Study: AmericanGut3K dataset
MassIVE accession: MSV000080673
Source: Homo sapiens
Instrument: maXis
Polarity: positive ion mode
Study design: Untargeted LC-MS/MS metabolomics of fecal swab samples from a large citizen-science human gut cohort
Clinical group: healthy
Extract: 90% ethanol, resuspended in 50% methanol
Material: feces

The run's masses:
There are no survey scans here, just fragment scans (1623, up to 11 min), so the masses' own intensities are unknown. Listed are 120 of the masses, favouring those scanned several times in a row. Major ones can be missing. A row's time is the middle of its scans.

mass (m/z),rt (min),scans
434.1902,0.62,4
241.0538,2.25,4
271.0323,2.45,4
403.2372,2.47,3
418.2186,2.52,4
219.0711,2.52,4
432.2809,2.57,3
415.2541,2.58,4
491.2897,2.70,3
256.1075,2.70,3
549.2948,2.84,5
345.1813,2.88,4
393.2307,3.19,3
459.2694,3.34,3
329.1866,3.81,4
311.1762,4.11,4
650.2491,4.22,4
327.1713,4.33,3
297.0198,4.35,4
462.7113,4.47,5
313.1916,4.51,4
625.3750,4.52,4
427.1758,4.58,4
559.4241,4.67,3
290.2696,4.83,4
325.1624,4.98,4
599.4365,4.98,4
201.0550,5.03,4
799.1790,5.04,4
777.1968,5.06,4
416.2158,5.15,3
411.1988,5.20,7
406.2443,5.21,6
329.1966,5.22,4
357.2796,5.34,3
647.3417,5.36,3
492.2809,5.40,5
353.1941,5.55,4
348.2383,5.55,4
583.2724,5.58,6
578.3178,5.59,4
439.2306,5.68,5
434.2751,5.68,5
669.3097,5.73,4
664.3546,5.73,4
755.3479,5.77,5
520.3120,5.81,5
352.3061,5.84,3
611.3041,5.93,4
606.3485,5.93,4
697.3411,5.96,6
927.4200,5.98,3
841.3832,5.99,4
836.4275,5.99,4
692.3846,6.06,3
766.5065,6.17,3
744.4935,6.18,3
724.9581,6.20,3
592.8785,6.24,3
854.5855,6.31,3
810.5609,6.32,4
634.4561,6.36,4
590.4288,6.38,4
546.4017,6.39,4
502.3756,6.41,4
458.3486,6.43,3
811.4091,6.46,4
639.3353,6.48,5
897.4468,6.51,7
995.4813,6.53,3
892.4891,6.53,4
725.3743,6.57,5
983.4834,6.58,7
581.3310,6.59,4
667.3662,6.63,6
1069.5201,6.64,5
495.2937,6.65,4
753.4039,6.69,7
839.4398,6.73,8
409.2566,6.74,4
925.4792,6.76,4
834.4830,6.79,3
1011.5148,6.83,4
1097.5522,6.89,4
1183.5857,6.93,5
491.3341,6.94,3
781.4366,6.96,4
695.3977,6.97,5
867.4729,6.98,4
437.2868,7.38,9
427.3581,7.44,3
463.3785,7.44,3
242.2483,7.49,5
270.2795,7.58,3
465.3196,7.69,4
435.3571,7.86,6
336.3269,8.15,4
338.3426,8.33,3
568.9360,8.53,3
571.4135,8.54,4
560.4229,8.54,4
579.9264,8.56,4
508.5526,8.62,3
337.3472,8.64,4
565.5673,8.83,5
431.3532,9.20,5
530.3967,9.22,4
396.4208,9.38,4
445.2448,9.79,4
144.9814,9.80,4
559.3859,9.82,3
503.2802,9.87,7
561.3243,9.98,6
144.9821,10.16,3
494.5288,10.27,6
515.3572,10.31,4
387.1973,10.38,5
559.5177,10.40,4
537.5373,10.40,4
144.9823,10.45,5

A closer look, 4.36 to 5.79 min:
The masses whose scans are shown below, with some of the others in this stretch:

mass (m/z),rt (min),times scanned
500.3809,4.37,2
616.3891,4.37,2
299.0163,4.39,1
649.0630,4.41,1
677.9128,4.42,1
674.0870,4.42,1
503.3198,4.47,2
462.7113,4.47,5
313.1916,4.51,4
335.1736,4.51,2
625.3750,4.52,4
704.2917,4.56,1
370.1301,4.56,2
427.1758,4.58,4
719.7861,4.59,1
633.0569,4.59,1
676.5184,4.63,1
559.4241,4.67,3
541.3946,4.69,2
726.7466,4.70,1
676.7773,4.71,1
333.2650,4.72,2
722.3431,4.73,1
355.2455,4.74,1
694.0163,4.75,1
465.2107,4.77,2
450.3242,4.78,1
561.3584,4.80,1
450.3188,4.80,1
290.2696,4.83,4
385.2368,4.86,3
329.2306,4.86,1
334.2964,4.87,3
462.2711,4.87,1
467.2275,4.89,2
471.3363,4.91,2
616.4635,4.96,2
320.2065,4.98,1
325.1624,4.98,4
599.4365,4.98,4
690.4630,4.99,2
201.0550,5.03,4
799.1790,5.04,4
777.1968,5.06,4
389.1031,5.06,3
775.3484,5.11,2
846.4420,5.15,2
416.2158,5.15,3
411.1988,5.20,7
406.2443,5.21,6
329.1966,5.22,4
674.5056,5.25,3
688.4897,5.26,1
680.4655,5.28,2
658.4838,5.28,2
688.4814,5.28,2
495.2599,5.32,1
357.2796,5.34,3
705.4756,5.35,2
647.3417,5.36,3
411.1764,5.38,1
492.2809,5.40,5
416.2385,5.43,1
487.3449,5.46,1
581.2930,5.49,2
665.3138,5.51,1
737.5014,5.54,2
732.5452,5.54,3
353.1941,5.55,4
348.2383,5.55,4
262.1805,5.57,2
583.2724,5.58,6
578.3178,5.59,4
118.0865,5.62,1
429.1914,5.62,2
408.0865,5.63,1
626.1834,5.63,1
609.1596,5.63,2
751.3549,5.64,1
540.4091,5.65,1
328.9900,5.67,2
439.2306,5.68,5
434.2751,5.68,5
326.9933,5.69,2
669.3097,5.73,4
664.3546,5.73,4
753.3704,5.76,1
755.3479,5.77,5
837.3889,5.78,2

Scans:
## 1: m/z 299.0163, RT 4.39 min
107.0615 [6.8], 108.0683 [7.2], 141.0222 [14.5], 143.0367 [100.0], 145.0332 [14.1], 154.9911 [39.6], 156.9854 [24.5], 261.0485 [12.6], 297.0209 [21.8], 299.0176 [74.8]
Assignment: Best ion formula, uncertain: C13H11Cl2N2O2+. The selected precursor is its M+2 isotope peak.

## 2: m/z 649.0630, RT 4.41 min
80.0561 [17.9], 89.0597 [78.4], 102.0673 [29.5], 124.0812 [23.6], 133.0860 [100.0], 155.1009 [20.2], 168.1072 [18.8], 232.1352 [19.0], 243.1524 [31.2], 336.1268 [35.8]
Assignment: Fragments with one fitting formula: 89.0597 C4H9O2+.

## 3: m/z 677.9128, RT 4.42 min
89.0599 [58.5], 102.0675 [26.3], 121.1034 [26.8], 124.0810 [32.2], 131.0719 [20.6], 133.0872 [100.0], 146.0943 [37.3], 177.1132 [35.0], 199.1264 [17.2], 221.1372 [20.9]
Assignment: Fragments with one fitting formula: 89.0599 C4H9O2+.

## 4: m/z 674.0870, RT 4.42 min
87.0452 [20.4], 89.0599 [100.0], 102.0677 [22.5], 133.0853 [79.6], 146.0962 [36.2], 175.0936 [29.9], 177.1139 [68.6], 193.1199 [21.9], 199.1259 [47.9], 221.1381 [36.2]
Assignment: Fragments with one fitting formula: 146.0962 C10H12N+, 89.0599 C4H9O2+.

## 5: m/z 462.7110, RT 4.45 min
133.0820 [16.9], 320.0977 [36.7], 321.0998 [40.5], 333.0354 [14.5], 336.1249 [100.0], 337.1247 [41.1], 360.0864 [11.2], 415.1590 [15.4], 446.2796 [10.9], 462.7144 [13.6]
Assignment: Unknown.

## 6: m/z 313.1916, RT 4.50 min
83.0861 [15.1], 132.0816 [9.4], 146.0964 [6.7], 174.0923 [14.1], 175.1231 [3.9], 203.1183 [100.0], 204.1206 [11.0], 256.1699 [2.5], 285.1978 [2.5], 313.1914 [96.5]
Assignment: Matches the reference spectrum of praziquantel. Formula C19H24N2O2, ion [M+H]+, structure O=C(C1CCCCC1)N1CC(=O)N2CCc3ccccc3C2C1. Compound class: Organoheterocyclic compounds > Tetrahydroisoquinolines.
Peak formulas, by exact mass: 83.0861: C6H11+ | 146.0964: C10H12N+ | 175.1231: C11H15N2+ | 203.1183: C12H15N2O+ | 256.1699: C17H22NO+ (loss of C2H3NO) | 313.1914: precursor

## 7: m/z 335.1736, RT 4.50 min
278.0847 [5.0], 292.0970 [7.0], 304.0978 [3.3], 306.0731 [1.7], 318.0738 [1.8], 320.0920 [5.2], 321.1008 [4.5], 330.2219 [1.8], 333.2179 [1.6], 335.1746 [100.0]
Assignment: Appears at about the same time as scan 6, and the two masses fit one molecule, C19H24N2O2, as [M+H]+ there and [M+Na]+ here. That would make the ion C19H24N2NaO2+.

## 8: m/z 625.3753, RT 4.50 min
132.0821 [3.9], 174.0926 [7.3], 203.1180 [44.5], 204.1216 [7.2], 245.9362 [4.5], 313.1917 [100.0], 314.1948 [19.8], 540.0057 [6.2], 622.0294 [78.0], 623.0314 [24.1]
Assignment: Appears at about the same time as scan 6, and the two masses fit one molecule, C19H24N2O2, as [M+H]+ there and [2M+H]+ here. Likely praziquantel, O=C(C1CCCCC1)N1CC(=O)N2CCc3ccccc3C2C1 (C19H24N2O2, [2M+H]+). Likely class: Tetrahydroisoquinolines. This ion alone may not settle the call.
Peak formulas, by exact mass: 203.1180: C12H15N2O+ | 313.1917: C19H25N2O2+

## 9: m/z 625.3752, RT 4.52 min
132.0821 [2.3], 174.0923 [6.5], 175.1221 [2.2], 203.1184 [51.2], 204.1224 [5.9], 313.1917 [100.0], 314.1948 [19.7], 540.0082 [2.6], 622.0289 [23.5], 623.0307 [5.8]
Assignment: Comes out with scan 6, and the two masses fit one molecule, C19H24N2O2, as [M+H]+ there and [2M+H]+ here. Likely praziquantel, O=C(C1CCCCC1)N1CC(=O)N2CCc3ccccc3C2C1 (C19H24N2O2, [2M+H]+). Likely class: Tetrahydroisoquinolines. This ion alone may not settle the call.
Peak formulas, by exact mass: 203.1184: C12H15N2O+ | 313.1917: C19H25N2O2+

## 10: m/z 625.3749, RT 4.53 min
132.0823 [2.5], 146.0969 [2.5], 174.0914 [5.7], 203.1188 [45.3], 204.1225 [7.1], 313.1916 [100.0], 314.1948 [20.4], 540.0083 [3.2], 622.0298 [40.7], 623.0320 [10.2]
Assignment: Appears at about the same time as scan 6, and the two masses fit one molecule, C19H24N2O2, as [M+H]+ there and [2M+H]+ here. Likely praziquantel, O=C(C1CCCCC1)N1CC(=O)N2CCc3ccccc3C2C1 (C19H24N2O2, [2M+H]+). Likely class: Tetrahydroisoquinolines. This ion alone may not settle the call.
Peak formulas, by exact mass: 174.0914: C11H12NO+ | 203.1188: C12H15N2O+ | 313.1916: C19H25N2O2+

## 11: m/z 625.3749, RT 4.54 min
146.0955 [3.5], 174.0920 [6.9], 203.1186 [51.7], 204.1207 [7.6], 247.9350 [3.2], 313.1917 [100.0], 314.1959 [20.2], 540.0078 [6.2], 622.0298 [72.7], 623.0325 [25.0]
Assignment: Comes out with scan 6, and the two masses fit one molecule, C19H24N2O2, as [M+H]+ there and [2M+H]+ here. Likely praziquantel, O=C(C1CCCCC1)N1CC(=O)N2CCc3ccccc3C2C1 (C19H24N2O2, [2M+H]+). This ion alone may not settle the call.
Peak formulas, by exact mass: 174.0920: C11H12NO+ | 203.1186: C12H15N2O+ | 313.1917: C19H25N2O2+

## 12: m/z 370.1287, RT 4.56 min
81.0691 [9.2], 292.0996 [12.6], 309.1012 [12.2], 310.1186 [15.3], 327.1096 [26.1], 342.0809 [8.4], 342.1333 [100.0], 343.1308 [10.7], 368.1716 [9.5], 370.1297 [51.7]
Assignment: Best ion formula, uncertain: C20H20NO6+.
Peak formulas, by exact mass: 81.0691: C6H9+ | 310.1186: C19H18O4+• | 327.1096: C18H17NO5+• | 342.1333: C19H20NO5+ (loss of CO) | 370.1297: precursor

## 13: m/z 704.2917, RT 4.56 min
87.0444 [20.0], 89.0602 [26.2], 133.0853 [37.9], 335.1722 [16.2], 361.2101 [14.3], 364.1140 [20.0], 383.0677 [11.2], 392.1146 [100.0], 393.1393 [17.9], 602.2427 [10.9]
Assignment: Fragments with one fitting formula: 89.0602 C4H9O2+, 87.0444 C4H7O2+.

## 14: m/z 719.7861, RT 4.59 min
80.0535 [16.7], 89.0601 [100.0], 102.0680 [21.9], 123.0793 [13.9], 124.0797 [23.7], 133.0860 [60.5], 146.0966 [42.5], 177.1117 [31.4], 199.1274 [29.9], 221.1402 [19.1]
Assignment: Fragments with one fitting formula: 146.0966 C10H12N+, 89.0601 C4H9O2+.

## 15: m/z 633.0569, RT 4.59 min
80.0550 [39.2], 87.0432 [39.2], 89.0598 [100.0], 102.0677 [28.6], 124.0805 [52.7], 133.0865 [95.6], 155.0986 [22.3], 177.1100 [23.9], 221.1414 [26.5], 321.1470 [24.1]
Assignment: Fragments with one fitting formula: 89.0598 C4H9O2+, 87.0432 C4H7O2+.

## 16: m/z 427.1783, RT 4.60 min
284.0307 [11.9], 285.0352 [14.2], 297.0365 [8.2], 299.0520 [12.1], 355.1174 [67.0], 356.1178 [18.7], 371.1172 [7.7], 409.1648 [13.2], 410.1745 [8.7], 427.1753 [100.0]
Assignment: Formula candidates: C22H24FN4O4+ 0.27.

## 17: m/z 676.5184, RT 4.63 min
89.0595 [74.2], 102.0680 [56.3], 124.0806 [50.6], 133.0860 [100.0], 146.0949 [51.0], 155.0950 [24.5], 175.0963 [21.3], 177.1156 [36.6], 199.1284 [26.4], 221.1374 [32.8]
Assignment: Fragments with one fitting formula: 89.0595 C4H9O2+.

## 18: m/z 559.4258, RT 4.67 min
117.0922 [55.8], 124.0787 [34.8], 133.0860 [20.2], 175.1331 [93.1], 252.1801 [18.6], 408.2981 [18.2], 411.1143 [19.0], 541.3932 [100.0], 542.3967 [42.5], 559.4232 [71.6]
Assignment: Unassigned.

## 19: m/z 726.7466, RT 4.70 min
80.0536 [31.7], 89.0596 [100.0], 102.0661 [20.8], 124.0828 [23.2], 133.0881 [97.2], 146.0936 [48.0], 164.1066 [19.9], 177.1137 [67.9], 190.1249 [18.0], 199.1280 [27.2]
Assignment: Fragments with one fitting formula: 89.0596 C4H9O2+.

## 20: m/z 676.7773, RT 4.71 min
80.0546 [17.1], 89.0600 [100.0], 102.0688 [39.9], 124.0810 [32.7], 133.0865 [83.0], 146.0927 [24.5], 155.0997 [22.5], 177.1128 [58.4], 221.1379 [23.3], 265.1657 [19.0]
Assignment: Fragments with one fitting formula: 89.0600 C4H9O2+.

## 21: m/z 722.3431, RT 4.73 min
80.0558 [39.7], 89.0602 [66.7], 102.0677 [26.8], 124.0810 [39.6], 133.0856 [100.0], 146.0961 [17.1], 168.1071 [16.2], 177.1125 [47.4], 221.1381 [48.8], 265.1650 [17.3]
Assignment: Fragments with one fitting formula: 146.0961 C10H12N+, 89.0602 C4H9O2+.

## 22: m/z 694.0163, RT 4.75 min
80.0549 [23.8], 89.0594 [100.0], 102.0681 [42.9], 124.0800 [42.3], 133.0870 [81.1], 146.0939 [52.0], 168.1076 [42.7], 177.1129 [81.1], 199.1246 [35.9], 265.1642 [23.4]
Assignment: Fragments with one fitting formula: 89.0594 C4H9O2+.

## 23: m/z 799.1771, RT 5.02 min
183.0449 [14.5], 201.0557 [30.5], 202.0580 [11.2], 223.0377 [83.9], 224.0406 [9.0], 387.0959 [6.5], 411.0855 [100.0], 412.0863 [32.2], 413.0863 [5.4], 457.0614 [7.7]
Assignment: Ion C46H32NaO12+, likely [2M+Na]+ of C23H16O6; structure open. Likely class: Naphthalenes. This ion alone may not settle the call.
Peak formulas, by exact mass: 387.0959: C25H16NaO3+ | 413.0863: C21H17O9+

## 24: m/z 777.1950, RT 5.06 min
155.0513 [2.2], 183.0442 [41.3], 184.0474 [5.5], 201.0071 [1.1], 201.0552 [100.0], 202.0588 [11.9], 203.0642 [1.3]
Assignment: Comes out with scan 23, and the two masses fit one molecule, C23H16O6, as [2M+Na]+ there and [2M+H]+ here. So this ion is probably C46H33O12+.
Peak formulas, by exact mass: 183.0442: C12H7O2+ | 201.0552: C12H9O3+

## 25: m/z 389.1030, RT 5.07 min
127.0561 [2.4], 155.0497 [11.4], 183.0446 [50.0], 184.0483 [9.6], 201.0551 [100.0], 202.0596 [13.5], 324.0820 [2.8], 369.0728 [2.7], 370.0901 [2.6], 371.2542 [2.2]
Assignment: Comes out with scan 23, and together they fit one molecule, C23H16O6, as [2M+Na]+ there and [M+H]+ here. That would make the ion C23H17O6+.
Peak formulas, by exact mass: 155.0497: C11H7O+ | 183.0446: C12H7O2+ | 201.0551: C12H9O3+

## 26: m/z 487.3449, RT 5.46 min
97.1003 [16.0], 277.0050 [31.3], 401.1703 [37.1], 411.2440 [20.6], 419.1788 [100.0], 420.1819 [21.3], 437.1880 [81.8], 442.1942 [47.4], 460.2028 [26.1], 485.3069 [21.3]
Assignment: Fragments with one fitting formula: 97.1003 C7H13+.

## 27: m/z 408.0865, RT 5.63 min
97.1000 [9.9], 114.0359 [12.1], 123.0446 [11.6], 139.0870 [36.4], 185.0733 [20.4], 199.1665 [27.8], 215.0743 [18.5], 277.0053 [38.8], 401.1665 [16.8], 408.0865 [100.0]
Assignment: Fragments with one fitting formula: 139.0870 C7H11N2O+, 123.0446 C7H7O2+, 97.1000 C7H13+.

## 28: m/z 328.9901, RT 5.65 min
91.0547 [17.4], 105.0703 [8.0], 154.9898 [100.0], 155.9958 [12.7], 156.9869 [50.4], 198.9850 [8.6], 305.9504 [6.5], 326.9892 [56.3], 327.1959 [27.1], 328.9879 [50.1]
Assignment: Fragments with one fitting formula: 105.0703 C8H9+, 91.0547 C7H7+.

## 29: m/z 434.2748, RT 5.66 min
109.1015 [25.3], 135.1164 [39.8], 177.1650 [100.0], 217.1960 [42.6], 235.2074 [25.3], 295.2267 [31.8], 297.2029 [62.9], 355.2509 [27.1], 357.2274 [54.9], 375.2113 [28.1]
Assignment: Ion formula C21H40NO8+; adduct and structure open. This scan alone may not settle the call.

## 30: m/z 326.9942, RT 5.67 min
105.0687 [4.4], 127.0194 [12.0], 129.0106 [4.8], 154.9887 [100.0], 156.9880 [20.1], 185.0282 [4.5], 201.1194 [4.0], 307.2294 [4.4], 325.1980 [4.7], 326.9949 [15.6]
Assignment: [M+H]+ of C13H8Cl2N2O4; best candidate, uncertain: Niclosamide, O=C(Nc1ccc([N+](=O)[O-])cc1Cl)c1cc(Cl)ccc1O. Likely class: Benzene and substituted derivatives.
Peak formulas, by exact mass: 129.0106: C6H6ClO+ | 154.9887: C7H4ClO2+ | 326.9949: precursor
Candidates for C13H8Cl2N2O4 [M+H]+, with the chance of each: Niclosamide, O=C(Nc1ccc([N+](=O)[O-])cc1Cl)c1cc(Cl)ccc1O: 0.57 | something else: 0.43

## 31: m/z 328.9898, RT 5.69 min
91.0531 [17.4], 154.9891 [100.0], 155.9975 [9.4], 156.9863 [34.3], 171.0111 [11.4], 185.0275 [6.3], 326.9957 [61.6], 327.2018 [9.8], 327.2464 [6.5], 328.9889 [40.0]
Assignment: Best ion formula, uncertain: C13H9Cl2N2O4+. The selected precursor is its M+2 isotope peak.

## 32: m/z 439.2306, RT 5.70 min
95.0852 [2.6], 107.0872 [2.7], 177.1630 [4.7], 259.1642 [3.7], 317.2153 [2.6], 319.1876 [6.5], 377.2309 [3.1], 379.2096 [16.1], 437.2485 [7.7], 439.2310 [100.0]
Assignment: Ion formula C21H36NaO8+; adduct and structure open. This scan alone may not settle the call.
Peak formulas, by exact mass: 95.0852: C7H11+ | 177.1630: C13H21+ | 319.1876: C17H28NaO4+ | 377.2309: C20H34NaO5+ (loss of CH2O3) | 439.2310: precursor

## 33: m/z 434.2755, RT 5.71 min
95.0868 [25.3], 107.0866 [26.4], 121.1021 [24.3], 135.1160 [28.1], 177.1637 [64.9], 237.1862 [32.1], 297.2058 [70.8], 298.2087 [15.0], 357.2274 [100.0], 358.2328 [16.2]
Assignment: Ion C21H40NO8+, likely [M+NH4]+ of C21H36O8; structure open. This scan alone may not settle the call.
Peak formulas, by exact mass: 135.1160: C10H15+ | 177.1637: C13H21+ | 297.2058: C17H29O4+ | 357.2274: C19H33O6+ (loss of C2H7NO2)
Candidates for C21H36O8 [M+NH4]+, with the chance of each: CC(=CCCC(C)OC1OC(CO)C(O)C(O)C1O)CCC1CC(=O)OC1(C)C: 0.12 | something else: 0.88

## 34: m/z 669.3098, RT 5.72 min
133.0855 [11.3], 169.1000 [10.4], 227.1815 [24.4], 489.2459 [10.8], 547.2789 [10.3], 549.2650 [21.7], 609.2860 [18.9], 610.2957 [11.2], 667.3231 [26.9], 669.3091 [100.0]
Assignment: Best ion formula, uncertain: C31H50NaO14+.

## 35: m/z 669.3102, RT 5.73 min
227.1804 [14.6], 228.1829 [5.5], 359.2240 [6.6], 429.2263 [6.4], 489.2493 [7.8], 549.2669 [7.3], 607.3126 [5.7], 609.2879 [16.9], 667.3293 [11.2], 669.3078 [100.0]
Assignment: Best ion formula, uncertain: C31H50NaO14+. This scan alone may not settle the call.

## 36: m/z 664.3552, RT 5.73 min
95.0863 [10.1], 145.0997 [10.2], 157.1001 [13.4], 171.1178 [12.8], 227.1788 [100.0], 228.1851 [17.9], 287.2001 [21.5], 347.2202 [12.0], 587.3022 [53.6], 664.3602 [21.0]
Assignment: Best ion formula, uncertain: C31H54NO14+. This ion alone may not settle the call.
Peak formulas, by exact mass: 95.0863: C7H11+ | 157.1001: C12H13+ | 227.1788: C17H23+ | 287.2001: C19H27O2+ | 347.2202: C21H31O4+ | 587.3022: C29H47O12+ (loss of C2H7NO2) | 664.3602: precursor

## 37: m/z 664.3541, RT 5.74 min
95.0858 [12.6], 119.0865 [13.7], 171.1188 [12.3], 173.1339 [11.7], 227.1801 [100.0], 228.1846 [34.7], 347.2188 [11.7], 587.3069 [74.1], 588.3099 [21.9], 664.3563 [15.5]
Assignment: Best ion formula, uncertain: C31H54NO14+. This ion alone may not settle the call.
Peak formulas, by exact mass: 95.0858: C7H11+ | 227.1801: C17H23+ | 347.2188: C21H31O4+ | 587.3069: C29H47O12+ (loss of C2H7NO2) | 664.3563: precursor

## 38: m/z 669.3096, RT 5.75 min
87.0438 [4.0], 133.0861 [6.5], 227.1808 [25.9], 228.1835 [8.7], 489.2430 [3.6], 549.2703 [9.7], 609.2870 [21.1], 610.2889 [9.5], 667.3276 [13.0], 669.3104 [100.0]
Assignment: Best ion formula, uncertain: C31H50NaO14+.

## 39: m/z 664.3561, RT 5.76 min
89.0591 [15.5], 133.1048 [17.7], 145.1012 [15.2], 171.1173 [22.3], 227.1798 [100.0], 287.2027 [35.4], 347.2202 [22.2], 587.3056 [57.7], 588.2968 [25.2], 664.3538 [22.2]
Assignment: Best ion formula, uncertain: C31H54NO14+. This ion alone may not settle the call.
Peak formulas, by exact mass: 89.0591: C4H9O2+ | 145.1012: C11H13+ | 171.1173: C13H15+ | 227.1798: C17H23+ | 347.2202: C21H31O4+ | 587.3056: C29H47O12+ (loss of C2H7NO2) | 588.2968: C28H46NO12+ (loss of C3H8O2) | 664.3538: precursor

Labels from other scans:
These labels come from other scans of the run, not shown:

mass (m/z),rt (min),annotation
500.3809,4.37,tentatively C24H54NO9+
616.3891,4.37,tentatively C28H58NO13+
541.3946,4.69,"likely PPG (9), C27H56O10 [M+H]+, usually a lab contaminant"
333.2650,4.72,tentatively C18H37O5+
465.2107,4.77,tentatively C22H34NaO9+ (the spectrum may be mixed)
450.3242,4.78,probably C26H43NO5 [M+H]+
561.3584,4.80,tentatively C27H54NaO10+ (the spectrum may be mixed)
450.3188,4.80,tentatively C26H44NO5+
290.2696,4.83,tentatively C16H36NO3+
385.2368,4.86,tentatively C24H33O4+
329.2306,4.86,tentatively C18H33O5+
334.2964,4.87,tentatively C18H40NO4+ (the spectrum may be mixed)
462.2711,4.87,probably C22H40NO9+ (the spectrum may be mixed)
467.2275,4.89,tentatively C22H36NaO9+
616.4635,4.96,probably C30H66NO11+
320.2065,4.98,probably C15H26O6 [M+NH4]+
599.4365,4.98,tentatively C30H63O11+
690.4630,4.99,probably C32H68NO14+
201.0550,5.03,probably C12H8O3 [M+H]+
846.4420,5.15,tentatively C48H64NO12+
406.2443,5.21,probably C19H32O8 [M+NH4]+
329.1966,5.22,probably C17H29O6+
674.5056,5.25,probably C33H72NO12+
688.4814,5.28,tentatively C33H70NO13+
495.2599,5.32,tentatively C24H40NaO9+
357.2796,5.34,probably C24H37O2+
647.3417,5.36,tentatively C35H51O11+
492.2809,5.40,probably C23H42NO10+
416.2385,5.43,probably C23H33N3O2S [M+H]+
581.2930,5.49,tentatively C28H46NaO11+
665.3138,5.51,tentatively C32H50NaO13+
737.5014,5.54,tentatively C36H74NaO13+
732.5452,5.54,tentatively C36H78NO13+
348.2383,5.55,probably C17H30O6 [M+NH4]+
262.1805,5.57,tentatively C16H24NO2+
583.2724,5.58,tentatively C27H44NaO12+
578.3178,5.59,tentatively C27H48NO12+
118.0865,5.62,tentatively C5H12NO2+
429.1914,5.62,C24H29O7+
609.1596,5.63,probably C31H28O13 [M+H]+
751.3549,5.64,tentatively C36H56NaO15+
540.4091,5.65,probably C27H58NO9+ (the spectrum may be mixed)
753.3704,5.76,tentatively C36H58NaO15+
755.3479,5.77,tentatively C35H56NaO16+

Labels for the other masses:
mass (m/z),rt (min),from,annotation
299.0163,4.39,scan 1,perhaps an isotope peak of C13H11Cl2N2O2+
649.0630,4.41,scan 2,unlabelled
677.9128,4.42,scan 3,unlabelled
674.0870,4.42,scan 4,unlabelled
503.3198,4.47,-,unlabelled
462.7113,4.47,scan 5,unlabelled
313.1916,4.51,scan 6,"putatively praziquantel, C19H24N2O2 [M+H]+"
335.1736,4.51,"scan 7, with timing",probably [M+Na]+ of the molecule that gives 313.1916 (putatively praziquantel)
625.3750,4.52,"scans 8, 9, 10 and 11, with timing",probably [2M+H]+ of the molecule that gives 313.1916 (putatively praziquantel)
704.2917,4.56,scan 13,unlabelled
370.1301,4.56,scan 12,tentatively C20H20NO6+
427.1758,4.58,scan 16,unlabelled
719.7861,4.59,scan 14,unlabelled
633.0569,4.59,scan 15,unlabelled
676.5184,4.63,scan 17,unlabelled
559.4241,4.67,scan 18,unlabelled
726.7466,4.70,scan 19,unlabelled
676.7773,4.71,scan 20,unlabelled
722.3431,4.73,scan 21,unlabelled
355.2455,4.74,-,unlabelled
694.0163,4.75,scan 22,unlabelled
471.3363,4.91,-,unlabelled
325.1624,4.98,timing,probably [M+Na]+ of the molecule that gives 320.2065 (C15H26O6)
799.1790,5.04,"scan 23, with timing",probably [2M+Na]+ of the molecule that gives 389.1031 (C23H16O6)
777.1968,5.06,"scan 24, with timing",probably [2M+H]+ of the molecule that gives 389.1031 (C23H16O6)
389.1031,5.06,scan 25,probably C23H16O6 [M+H]+
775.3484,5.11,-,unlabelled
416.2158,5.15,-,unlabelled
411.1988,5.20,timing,probably [M+Na]+ of the molecule that gives 406.2443 (C19H32O8)
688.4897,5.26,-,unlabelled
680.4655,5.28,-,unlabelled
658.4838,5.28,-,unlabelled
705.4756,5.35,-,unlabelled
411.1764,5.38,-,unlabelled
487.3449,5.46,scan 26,unlabelled
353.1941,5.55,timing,probably [M+Na]+ of the molecule that gives 348.2383 (C17H30O6)
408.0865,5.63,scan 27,unlabelled
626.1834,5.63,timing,probably [M+NH4]+ of the molecule that gives 609.1596 (C31H28O13)
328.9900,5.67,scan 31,perhaps an isotope peak of C13H9Cl2N2O4+
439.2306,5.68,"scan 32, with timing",probably [M+Na]+ of the molecule that gives 434.2751 (C21H36O8)
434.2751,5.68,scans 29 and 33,probably C21H36O8 [M+NH4]+
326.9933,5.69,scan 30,"tentatively Niclosamide, C13H8Cl2N2O4 [M+H]+"
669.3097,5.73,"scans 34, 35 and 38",tentatively C31H50NaO14+
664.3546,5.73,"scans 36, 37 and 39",tentatively C31H54NO14+
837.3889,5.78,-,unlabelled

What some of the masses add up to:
- At 4.51 min, 3 masses probably come from one molecule, putatively praziquantel (C19H24N2O2): 313.1916 [M+H]+, 335.1736 [M+Na]+ and 625.3750 [2M+H]+.
- At 4.98 min, 2 masses probably come from one molecule, C15H26O6: 320.2065 [M+NH4]+ and 325.1624 [M+Na]+.
- At 5.06 min, 3 masses probably come from one molecule, C23H16O6: 389.1031 [M+H]+, 777.1968 [2M+H]+ and 799.1790 [2M+Na]+.
- At 5.21 min, 2 masses probably come from one molecule, C19H32O8: 406.2443 [M+NH4]+ and 411.1988 [M+Na]+.
- At 5.55 min, 2 masses probably come from one molecule, C17H30O6: 348.2383 [M+NH4]+ and 353.1941 [M+Na]+.
- At 5.63 min, 2 masses probably come from one molecule, C31H28O13: 609.1596 [M+H]+ and 626.1834 [M+NH4]+.
- At 5.68 min, 2 masses probably come from one molecule, C21H36O8: 434.2751 [M+NH4]+ and 439.2306 [M+Na]+.